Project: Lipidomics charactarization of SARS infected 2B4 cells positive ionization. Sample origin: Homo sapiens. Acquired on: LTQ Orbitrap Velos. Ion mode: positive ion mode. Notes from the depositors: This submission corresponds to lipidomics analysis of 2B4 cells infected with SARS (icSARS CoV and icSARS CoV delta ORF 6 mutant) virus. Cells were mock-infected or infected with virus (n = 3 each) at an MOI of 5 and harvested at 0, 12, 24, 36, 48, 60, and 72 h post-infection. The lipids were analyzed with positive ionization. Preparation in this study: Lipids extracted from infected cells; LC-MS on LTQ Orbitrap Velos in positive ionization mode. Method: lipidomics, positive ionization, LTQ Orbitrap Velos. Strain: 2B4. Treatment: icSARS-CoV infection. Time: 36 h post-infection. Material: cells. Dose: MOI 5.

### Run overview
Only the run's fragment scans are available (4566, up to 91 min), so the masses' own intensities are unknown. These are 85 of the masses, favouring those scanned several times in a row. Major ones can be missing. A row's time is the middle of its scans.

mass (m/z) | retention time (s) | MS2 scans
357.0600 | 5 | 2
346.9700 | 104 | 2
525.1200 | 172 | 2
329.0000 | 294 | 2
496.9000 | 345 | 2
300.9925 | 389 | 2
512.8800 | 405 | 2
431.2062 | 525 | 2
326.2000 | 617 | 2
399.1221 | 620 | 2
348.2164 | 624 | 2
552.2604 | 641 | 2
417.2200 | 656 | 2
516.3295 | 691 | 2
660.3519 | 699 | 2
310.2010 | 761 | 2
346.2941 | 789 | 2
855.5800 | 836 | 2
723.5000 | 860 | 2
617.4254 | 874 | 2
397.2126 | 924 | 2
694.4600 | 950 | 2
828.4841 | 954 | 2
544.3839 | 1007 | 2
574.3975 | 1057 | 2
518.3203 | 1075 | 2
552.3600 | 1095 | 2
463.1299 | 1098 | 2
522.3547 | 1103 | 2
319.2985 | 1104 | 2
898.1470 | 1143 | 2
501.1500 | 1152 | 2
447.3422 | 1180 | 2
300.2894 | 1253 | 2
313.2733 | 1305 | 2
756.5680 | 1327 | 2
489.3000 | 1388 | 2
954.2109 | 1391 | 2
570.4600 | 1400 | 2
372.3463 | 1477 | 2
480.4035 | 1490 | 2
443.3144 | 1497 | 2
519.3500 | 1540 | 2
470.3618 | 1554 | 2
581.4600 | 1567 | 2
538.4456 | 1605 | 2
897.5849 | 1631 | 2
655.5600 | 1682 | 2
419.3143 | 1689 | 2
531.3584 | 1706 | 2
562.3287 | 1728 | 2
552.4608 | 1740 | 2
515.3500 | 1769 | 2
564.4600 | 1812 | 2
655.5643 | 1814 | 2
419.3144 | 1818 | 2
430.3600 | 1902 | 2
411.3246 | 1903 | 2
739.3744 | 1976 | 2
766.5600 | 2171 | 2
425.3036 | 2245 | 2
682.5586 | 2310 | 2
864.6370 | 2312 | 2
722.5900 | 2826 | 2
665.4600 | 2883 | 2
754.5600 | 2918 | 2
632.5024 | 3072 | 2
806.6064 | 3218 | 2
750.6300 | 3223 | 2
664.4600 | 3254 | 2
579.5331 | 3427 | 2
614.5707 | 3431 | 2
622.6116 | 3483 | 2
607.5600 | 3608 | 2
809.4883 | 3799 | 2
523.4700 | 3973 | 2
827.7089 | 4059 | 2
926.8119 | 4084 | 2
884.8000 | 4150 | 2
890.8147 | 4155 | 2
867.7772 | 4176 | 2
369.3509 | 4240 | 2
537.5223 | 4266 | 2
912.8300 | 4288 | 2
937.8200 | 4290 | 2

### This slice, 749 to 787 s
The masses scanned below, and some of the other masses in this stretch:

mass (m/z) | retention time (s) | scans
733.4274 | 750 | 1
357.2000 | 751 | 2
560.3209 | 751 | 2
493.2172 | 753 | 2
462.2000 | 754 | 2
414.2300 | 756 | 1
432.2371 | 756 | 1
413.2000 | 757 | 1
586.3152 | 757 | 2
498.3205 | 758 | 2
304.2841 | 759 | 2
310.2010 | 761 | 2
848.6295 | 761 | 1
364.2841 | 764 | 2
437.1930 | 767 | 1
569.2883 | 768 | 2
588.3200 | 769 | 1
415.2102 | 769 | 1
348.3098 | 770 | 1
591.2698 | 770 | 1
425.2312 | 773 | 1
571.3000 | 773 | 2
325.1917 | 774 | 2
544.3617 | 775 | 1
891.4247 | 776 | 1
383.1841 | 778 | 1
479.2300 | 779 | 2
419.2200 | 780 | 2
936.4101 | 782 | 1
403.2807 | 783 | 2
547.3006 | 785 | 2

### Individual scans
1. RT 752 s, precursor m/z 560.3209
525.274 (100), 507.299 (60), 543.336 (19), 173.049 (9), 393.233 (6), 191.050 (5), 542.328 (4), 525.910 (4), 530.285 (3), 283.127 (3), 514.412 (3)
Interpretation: Best ion formula, uncertain: C31H46NO8+. A better scan would help confirm this.

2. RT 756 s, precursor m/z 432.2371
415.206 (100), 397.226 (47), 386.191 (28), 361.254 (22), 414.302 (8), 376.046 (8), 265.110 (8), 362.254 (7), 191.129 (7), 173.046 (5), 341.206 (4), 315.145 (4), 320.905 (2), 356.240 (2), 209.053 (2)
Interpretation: Best ion formula, uncertain: C24H34NO6+. A better scan would help confirm this.

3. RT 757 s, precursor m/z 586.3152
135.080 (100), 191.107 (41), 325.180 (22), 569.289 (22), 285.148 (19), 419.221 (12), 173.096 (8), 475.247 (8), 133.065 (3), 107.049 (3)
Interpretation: Likely formula C36H40O6 ([M+NH4]+, ion C36H44NO6+). Likely class: Benzene and substituted derivatives.
Annotated peaks: m/z 135.080 C9H11O+ | m/z 173.096 C12H13O+ | m/z 191.107 C12H15O2+ | m/z 285.148 C18H21O3+ | m/z 325.180 C21H25O3+ | m/z 419.221 C27H31O4+ | m/z 475.247 C30H35O5+ | m/z 569.289 C36H41O6+ (NH3 lost)
Chance of each structure for C36H40O6 [M+NH4]+: CC(C)(c1ccc(O)cc1)c1ccc(OCC(O)COc2ccc(C(C)(C)c3ccc(OCC4CO4)cc3)cc2)cc1, p=56% | CC1(C)c2ccc(cc2)OCC(O)COc2ccc(cc2)C(C)(C)c2ccc(cc2)OCC(O)COc2ccc1cc2, p=12% | something else, p=32%

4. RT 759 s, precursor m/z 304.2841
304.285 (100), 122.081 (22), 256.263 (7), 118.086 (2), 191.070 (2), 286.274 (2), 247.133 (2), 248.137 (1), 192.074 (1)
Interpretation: Tentatively N,N-bis(2-hydroxyethyl)tridecan-1-amine oxide, CCCCCCCCCCCCC[N+]([O-])(CCO)CCO or a related isomer (C17H37NO3, [M+H]+). Likely class: Organonitrogen compounds.
Annotated peaks: m/z 118.086 C5H12NO2+ | m/z 122.081 C4H12NO3+ | m/z 256.263 C16H34NO+ (CH4O2 lost) | m/z 286.274 C17H36NO2+ (H2O lost) | m/z 304.285 C17H38NO3+ (precursor)

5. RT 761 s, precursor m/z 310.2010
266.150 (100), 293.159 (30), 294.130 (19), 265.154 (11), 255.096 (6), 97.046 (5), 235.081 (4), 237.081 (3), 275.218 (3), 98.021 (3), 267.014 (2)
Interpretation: The ion is C17H28NO4+. A better scan would help confirm this.
Annotated peaks: m/z 266.150 C15H22O4+•

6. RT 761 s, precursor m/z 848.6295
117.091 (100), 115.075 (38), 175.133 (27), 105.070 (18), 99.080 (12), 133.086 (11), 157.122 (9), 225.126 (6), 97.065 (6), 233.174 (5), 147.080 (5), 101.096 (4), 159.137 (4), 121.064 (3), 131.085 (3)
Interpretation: [M+NH4]+ of C42H86O15, probably CC(O)COC(C)COC(C)COC(C)COC(C)COC(C)COC(C)COC(C)COC(C)COC(C)COC(C)COC(C)COC(C)COC(C)CO. Likely class: Organooxygen compounds.
Annotated peaks: m/z 97.065 C6H9O+ | m/z 99.080 C6H11O+ | m/z 101.096 C6H13O+ | m/z 105.070 C8H9+ | m/z 115.075 C6H11O2+ | m/z 117.091 C6H13O2+ | m/z 133.086 C6H13O3+ | m/z 147.080 C10H11O+ | m/z 157.122 C9H17O2+ | m/z 175.133 C9H19O3+ | m/z 225.126 C16H17O+ | m/z 233.174 C12H25O4+
Chance of each structure for C42H86O15 [M+NH4]+: CC(O)COC(C)COC(C)COC(C)COC(C)COC(C)COC(C)COC(C)COC(C)COC(C)COC(C)COC(C)COC(C)COC(C)CO, p=73% | OCCCOCCCOCCCOCCCOCCCOCCCOCCCOCCCOCCCOCCCOCCCOCCCOCCCOCCCO, p=5% | something else, p=22%

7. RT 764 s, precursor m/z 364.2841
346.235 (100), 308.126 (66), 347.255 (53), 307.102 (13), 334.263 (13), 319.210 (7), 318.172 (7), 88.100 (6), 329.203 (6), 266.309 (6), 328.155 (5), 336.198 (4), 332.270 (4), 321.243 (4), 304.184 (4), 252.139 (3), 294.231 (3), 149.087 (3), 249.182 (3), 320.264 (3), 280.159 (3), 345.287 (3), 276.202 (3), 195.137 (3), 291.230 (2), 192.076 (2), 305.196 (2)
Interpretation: Best ion formula, uncertain: C22H38NO3+. Much of the strong signal is not assigned to this ion.

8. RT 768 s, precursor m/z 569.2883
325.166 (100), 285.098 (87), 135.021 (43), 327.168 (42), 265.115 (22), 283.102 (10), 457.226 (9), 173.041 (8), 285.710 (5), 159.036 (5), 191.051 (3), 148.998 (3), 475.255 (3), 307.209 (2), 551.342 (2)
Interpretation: Best ion formula, uncertain: C36H41O6+. A better scan would help confirm this. Much of the strong signal is not assigned to this ion.

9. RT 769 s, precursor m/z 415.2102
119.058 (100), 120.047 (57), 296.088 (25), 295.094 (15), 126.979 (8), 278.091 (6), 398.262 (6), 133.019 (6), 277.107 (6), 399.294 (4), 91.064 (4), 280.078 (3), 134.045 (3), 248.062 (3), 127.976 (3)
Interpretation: Best ion formula, uncertain: C24H31O6+. This ion alone may not settle the call. Much of the strong signal is not assigned to this ion.

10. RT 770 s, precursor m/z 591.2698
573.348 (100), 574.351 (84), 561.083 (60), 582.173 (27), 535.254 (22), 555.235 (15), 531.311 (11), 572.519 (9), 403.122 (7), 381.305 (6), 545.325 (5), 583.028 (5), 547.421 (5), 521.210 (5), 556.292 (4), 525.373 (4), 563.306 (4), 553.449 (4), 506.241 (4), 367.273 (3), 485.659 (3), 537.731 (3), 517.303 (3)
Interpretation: Best ion formula, uncertain: C36H40NaO6+. This ion alone may not settle the call.

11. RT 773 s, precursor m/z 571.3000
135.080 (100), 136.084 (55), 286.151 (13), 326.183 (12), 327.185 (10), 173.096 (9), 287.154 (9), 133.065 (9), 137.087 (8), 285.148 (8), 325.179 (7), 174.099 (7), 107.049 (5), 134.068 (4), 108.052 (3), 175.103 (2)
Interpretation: Tentative formulas, best first: C31H43N2O8+ 0.16.

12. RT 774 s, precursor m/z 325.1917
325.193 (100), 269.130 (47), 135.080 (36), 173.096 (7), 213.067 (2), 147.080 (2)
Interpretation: Neutral losses: C4H8 to 269.130. Tentative formulas, best first: C18H30O3P+ 0.21; C19H30ClO2+ 0.10.

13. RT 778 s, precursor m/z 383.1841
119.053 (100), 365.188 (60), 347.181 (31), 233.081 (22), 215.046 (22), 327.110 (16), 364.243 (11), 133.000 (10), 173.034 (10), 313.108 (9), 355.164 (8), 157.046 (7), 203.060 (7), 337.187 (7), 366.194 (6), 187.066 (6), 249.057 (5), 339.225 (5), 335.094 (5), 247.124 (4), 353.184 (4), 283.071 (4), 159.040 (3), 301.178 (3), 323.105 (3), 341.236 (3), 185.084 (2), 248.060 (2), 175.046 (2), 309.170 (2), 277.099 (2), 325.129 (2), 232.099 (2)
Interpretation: Best ion formula, uncertain: C23H27O5+. Much of the strong signal is not assigned to this ion.

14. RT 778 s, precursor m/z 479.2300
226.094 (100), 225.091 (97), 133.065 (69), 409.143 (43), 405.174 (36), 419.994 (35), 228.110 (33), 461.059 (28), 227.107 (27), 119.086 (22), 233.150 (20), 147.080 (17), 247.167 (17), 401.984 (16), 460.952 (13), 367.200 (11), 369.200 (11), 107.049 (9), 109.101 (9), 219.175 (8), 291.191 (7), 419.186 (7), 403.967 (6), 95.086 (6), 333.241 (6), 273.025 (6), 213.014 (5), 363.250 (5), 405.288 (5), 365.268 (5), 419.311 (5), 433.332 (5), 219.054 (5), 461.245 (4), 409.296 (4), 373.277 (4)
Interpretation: Small ions: 119.086 C9H11+, 109.101 C8H13+, 107.049 C7H7O+, 95.086 C7H11+.

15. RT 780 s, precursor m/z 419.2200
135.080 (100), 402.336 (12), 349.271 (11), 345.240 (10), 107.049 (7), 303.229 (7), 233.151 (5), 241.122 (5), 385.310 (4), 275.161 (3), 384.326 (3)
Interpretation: Small ions: 135.080 C9H11O+, 107.049 C7H7O+.

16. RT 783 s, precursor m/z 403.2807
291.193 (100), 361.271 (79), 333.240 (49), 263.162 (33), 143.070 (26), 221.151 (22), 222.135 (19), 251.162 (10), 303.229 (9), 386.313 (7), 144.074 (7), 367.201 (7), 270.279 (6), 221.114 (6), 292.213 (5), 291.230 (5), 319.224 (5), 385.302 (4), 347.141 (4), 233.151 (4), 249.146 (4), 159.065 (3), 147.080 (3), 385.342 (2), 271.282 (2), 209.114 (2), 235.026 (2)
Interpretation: Neutral losses: C2H2O to 361.271. Small ions: 143.070 C7H11O3+.

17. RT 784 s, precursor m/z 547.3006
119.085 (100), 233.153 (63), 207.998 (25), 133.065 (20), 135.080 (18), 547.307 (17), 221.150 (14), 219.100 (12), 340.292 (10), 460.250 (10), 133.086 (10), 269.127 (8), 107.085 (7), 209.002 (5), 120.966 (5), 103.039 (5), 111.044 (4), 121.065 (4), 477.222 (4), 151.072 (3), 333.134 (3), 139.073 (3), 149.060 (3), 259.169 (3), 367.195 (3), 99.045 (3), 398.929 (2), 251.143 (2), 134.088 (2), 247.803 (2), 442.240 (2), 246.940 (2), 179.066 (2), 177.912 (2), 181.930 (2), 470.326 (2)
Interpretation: Small ions: 119.085 C9H11+, 107.085 C8H11+.

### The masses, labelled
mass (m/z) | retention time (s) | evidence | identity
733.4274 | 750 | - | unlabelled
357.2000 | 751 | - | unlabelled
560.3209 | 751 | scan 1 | tentatively C31H46NO8+
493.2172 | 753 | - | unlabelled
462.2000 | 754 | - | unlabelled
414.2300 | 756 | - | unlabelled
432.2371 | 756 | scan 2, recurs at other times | tentatively C24H34NO6+ (perhaps background, or a peak's tail)
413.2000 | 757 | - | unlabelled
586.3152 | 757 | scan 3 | probably C36H40O6 [M+NH4]+
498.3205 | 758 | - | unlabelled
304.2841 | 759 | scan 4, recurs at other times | tentatively N,N-bis(2-hydroxyethyl)tridecan-1-amine oxide or an isomer, C17H37NO3 [M+H]+, usually a lab contaminant (perhaps background, or a peak's tail)
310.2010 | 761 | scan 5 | probably C17H28NO4+
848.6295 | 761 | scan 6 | likely CC(O)COC(C)COC(C)COC(C)COC(C)COC(C)COC(C)COC(C)COC(C)COC(C)COC(C)COC(C)COC(C)COC(C)CO, C42H86O15 [M+NH4]+, usually a lab contaminant
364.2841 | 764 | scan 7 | tentatively C22H38NO3+ (the spectrum may be mixed)
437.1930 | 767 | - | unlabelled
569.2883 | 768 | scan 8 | tentatively C36H41O6+ (the spectrum may be mixed)
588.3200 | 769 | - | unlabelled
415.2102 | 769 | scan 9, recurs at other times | tentatively C24H31O6+ (the spectrum may be mixed) (perhaps background, or a peak's tail)
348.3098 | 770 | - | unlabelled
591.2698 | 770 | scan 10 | tentatively C36H40NaO6+
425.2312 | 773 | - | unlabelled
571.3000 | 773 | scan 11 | unlabelled
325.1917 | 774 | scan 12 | unlabelled
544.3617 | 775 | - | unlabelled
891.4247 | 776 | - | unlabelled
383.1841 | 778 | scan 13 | tentatively C23H27O5+ (the spectrum may be mixed)
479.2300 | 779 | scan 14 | unlabelled
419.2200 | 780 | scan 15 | unlabelled
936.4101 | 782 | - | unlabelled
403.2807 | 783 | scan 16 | unlabelled
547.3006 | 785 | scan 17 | unlabelled